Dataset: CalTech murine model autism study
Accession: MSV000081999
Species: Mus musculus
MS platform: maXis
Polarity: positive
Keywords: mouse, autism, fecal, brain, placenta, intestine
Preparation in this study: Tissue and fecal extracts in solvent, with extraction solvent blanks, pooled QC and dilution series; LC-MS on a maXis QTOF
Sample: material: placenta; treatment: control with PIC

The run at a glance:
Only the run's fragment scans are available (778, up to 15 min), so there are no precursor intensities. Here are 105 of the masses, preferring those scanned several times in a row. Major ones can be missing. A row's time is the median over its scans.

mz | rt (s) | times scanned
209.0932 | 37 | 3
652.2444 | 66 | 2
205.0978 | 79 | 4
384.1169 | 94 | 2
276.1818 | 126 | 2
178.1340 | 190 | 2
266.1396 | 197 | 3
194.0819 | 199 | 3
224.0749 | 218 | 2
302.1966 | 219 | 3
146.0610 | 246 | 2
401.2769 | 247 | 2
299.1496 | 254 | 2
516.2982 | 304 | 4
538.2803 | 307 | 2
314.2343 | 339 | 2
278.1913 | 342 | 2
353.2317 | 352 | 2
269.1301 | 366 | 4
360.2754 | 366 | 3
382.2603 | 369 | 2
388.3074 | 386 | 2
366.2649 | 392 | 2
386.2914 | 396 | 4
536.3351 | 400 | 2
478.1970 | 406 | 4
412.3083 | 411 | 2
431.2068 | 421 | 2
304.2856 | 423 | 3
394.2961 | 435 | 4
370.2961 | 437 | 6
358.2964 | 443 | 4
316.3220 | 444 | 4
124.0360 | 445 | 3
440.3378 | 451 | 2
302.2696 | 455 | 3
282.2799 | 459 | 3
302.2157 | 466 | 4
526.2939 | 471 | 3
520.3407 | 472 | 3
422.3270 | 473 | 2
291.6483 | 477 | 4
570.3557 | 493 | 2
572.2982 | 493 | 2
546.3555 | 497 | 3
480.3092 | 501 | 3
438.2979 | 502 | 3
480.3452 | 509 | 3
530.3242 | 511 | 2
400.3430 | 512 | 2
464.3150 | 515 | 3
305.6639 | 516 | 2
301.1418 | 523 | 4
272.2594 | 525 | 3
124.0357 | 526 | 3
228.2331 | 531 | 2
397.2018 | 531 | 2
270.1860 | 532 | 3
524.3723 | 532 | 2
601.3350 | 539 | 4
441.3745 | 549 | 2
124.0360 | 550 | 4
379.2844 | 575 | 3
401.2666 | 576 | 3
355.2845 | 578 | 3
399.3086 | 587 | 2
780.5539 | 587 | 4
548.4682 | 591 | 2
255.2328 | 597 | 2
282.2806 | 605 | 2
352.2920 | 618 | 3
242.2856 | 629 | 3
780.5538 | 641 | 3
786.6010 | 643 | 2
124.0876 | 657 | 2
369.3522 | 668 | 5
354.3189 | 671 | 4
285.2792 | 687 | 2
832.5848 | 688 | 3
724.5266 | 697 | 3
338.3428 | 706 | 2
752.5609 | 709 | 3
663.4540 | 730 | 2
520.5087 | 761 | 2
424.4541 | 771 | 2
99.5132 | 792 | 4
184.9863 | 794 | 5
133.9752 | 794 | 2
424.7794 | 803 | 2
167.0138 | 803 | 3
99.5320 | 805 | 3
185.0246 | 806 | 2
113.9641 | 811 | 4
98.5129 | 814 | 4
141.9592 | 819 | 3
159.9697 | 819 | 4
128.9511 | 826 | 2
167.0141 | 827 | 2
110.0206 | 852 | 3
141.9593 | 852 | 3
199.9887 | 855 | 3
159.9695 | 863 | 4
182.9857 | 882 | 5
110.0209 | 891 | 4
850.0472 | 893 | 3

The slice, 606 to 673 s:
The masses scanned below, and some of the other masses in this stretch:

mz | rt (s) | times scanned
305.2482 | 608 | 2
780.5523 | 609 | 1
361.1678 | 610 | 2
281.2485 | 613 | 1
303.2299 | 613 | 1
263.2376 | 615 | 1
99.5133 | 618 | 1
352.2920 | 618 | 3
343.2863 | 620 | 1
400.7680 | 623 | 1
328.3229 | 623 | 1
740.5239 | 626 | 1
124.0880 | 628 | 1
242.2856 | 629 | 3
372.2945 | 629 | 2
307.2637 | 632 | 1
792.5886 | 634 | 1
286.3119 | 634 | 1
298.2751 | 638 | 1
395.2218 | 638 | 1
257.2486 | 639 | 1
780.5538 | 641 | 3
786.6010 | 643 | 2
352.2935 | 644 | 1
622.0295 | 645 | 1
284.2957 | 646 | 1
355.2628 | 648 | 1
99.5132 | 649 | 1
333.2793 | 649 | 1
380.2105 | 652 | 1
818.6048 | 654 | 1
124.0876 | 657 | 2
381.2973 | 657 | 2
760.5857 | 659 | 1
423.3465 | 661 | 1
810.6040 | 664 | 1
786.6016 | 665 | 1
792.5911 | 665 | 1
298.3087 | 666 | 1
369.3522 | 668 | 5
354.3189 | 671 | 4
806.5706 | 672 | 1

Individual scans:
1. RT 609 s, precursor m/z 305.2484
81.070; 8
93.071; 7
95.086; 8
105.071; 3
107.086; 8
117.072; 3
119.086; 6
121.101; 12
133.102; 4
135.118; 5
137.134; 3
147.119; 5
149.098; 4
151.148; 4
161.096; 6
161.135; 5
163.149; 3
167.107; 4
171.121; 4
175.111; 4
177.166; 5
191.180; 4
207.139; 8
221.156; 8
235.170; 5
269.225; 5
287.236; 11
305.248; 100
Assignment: The ion is C20H33O2+. Confidence 1.00. Likely class: Fatty Acyls.
Annotated peaks:
- 81.070 C6H9+
- 93.071 C7H9+
- 95.086 C7H11+
- 105.071 C8H9+
- 107.086 C8H11+
- 119.086 C9H11+
- 121.101 C9H13+
- 133.102 C10H13+
- 135.118 C10H15+
- 137.134 C10H17+
- 151.148 C11H19+
- 161.096 C11H13O+
- 163.149 C12H19+
- 167.107 C10H15O2+
- 175.111 C12H15O+
- 191.180 C14H23+
- 207.139 C13H19O2+ (loss of C7H14)
- 235.170 C15H23O2+ (loss of C5H10)
- 287.236 C20H31O+ (loss of H2O)
- 305.248 C20H33O2+ precursor

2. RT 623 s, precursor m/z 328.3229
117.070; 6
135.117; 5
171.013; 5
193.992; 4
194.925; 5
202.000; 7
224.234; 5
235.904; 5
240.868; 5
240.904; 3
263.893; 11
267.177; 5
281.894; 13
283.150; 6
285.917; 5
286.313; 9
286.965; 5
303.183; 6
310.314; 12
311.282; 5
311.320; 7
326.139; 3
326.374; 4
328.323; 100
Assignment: Ion formula probably C20H42NO2+. This scan alone may not settle the call.

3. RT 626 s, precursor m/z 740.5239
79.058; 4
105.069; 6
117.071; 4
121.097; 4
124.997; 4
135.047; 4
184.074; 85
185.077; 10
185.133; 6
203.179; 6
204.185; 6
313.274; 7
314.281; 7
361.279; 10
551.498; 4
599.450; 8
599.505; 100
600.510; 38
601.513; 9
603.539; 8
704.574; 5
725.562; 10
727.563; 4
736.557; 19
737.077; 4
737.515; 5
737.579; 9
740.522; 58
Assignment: The ion is C41H75NO8P+. Confidence 1.00. Likely class: Glycerophospholipids.
Annotated peaks:
- 117.071 C9H9+
- 184.074 C5H15NO4P+
- 185.133 C14H17+
- 313.274 C19H37O3+
- 599.505 C39H67O4+
- 603.539 C39H71O4+
- 740.522 C41H75NO8P+ precursor

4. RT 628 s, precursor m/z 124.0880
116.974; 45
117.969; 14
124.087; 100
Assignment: Ion formula probably C6H10N3+. This scan alone may not settle the call.

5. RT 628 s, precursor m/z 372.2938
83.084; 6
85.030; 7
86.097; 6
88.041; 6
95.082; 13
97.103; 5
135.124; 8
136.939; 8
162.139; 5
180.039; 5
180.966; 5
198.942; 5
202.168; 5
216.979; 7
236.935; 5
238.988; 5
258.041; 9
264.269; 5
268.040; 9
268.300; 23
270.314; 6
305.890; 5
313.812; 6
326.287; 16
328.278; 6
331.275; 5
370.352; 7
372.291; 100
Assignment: By mass alone: 86.097 C5H12N+. No formula scored well. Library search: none.

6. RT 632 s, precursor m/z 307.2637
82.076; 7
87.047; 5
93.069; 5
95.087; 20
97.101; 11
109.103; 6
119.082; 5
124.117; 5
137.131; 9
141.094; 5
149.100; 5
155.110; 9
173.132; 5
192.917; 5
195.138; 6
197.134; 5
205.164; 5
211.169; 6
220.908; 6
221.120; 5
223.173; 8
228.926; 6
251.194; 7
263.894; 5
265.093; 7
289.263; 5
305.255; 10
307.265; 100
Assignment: The ion is C20H35O2+.

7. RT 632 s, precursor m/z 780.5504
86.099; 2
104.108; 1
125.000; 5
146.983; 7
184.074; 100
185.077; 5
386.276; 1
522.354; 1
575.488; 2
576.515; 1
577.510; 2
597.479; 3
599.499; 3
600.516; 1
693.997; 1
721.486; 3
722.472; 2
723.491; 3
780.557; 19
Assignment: Likely formula C44H78NO8P ([M+H]+, ion C44H79NO8P+). Confidence 0.97. Likely class: Glycerophospholipids.
Annotated peaks:
- 125.000 C2H6O4P+
- 184.074 C5H15NO4P+
- 780.557 C44H79NO8P+ precursor

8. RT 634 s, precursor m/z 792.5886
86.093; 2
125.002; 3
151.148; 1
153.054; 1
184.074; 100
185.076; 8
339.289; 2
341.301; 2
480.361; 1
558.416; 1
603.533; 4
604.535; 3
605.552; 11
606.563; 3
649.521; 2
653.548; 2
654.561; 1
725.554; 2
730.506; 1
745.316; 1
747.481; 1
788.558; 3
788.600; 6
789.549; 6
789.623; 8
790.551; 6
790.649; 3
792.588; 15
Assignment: Level 3: PC O-38:6 | C46H82NO7P | [M+H]+.
Annotated peaks:
- 184.074 C5H15NO4P+
- 605.552 C39H73O4+
- 792.588 C46H83NO7P+ precursor

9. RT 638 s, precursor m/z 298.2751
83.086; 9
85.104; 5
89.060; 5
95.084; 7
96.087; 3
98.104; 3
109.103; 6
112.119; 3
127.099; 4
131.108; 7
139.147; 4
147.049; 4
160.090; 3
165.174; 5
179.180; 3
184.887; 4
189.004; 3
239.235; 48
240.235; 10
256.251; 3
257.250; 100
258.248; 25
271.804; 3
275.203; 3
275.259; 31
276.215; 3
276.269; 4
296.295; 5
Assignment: By mass alone: 131.108 C7H15O2+, 83.086 C6H11+. No formula scored well. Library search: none.

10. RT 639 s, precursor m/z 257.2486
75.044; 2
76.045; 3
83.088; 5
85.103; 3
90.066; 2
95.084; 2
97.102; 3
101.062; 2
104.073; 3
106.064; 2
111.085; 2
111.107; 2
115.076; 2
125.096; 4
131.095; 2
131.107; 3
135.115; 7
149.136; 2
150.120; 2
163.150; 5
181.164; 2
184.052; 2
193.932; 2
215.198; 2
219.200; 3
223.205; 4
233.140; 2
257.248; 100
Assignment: Ion formula probably C16H33O2+.

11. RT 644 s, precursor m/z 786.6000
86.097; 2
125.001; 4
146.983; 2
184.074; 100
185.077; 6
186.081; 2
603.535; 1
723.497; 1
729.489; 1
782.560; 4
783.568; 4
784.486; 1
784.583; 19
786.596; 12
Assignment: Level 3: PC 36:2 | C44H84NO8P | [M+H]+. Only the total of carbons and double bonds is known.
Annotated peaks:
- 184.074 C5H15NO4P+
- 786.596 C44H85NO8P+ precursor

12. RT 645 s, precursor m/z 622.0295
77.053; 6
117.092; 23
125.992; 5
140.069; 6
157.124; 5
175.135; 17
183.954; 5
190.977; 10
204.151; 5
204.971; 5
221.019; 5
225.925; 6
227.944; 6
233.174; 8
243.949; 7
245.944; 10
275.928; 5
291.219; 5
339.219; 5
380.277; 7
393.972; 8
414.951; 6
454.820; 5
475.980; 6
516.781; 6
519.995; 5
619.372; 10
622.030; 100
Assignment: By mass alone: 157.124 C9H17O2+, 117.092 C6H13O2+. No formula scored well. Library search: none.

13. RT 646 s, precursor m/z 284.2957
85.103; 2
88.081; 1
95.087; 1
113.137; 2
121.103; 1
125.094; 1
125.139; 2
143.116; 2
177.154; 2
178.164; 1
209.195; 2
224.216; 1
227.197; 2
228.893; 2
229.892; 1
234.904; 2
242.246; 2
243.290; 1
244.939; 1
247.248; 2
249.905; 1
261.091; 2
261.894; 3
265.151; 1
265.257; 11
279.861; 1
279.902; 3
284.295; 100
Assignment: Ion formula probably C18H38NO+.

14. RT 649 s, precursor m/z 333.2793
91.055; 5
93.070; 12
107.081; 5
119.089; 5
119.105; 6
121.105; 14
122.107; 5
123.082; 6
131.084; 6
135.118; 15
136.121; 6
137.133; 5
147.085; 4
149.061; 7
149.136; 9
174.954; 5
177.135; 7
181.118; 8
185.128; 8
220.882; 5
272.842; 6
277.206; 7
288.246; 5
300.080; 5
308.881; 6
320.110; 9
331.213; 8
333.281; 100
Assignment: The ion is C22H37O2+.

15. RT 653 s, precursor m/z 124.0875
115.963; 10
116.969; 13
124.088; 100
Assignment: Ion formula probably C6H10N3+. This scan alone may not settle the call.

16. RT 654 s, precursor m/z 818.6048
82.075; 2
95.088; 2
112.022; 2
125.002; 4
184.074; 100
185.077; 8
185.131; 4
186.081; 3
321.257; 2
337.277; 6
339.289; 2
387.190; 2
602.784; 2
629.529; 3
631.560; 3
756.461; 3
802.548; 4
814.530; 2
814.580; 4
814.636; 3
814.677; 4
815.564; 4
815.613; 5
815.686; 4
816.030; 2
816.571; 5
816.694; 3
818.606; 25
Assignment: [M+H]+ of PC O-40:7, C48H84NO7P (rule-based lipid annotation).
Annotated peaks:
- 184.074 C5H15NO4P+
- 337.277 C21H37O3+
- 818.606 C48H85NO7P+ precursor

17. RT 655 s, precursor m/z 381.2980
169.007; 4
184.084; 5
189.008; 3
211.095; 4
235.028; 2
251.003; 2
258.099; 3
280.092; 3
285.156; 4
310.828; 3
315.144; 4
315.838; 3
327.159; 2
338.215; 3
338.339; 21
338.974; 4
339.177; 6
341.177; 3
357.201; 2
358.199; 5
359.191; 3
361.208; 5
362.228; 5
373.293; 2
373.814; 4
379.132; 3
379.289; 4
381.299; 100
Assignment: The ion is C21H42NaO4+. This ion alone may not settle the call.

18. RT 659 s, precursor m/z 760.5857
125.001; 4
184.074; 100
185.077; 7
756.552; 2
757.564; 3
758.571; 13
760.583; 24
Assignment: PC 34:1, C42H82NO8P, [M+H]+; phosphatidylcholine by its class-specific fragments. Sum composition; the individual chains are not resolved.
Annotated peaks:
- 125.001 C2H6O4P+
- 184.074 C5H15NO4P+
- 760.583 C42H83NO8P+ precursor

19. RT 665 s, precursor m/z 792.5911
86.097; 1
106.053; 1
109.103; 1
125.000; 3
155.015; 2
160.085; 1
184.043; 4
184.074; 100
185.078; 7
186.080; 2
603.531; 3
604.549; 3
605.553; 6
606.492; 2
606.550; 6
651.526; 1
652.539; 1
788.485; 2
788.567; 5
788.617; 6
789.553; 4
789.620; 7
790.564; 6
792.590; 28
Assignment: ether phosphatidylcholine; PC O-38:6; C46H82NO7P; [M+H]+.
Annotated peaks:
- 184.074 C5H15NO4P+
- 605.553 C39H73O4+
- 606.550 C38H72NO4+
- 792.590 C46H83NO7P+ precursor

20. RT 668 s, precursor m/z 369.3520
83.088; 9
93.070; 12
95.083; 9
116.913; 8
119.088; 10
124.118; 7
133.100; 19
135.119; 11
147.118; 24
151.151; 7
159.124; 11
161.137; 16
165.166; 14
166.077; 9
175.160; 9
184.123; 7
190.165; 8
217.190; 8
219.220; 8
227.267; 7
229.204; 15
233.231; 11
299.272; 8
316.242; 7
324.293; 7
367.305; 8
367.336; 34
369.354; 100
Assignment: The ion is C27H45+. This scan alone may not settle the call.

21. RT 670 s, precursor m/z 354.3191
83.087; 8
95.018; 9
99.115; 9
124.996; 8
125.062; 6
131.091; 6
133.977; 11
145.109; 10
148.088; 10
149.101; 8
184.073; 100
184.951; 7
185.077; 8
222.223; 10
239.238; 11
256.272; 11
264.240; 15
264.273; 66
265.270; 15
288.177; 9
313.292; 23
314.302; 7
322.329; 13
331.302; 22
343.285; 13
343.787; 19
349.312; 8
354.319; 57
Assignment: By mass alone: 145.109 C5H13N4O+, 83.087 C6H11+. No formula scored well. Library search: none.

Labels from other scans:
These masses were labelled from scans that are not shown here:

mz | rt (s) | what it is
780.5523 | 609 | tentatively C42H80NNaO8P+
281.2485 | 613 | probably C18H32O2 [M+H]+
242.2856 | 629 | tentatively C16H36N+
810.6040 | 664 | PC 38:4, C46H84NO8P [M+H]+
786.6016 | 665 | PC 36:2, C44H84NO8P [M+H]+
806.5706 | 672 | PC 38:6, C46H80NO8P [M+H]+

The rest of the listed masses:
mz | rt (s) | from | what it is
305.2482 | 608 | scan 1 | C20H33O2+
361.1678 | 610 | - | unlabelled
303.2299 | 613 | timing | probably [M+Na]+ of the molecule that gives 281.2485 (C18H32O2)
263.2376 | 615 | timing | probably [M+H-H2O]+ of the molecule that gives 281.2485 (C18H32O2)
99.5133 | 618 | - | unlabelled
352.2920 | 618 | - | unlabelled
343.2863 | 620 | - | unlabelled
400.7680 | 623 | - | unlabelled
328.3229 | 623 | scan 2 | tentatively C20H42NO2+
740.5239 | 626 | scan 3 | C41H75NO8P+
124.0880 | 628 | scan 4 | tentatively C6H10N3+
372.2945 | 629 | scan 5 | unlabelled
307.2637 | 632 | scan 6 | probably C20H35O2+
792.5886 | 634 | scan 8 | PC O-38:6, C46H82NO7P [M+H]+
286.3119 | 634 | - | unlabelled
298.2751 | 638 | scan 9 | unlabelled
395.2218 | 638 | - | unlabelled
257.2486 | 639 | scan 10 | tentatively C16H33O2+
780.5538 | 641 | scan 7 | probably C44H78NO8P [M+H]+
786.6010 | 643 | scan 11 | PC 36:2, C44H84NO8P [M+H]+
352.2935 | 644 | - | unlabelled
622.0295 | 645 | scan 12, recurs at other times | unlabelled (perhaps background, or a peak's tail)
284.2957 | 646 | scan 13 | tentatively C18H38NO+
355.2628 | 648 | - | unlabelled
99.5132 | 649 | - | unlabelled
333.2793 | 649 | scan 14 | probably C22H37O2+
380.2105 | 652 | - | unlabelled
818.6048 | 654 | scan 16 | PC O-40:7, C48H84NO7P [M+H]+
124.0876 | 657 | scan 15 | tentatively C6H10N3+
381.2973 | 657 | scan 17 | probably C21H42NaO4+
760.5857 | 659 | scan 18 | PC 34:1, C42H82NO8P [M+H]+
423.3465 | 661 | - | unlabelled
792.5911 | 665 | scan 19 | PC O-38:6, C46H82NO7P [M+H]+
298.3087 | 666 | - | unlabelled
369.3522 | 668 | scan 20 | probably C27H45+
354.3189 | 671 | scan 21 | unlabelled

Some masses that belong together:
- At 613 s, 3 masses probably come from one molecule, C18H32O2: 281.2485 [M+H]+, 303.2299 [M+Na]+ and 263.2376 [M+H-H2O]+.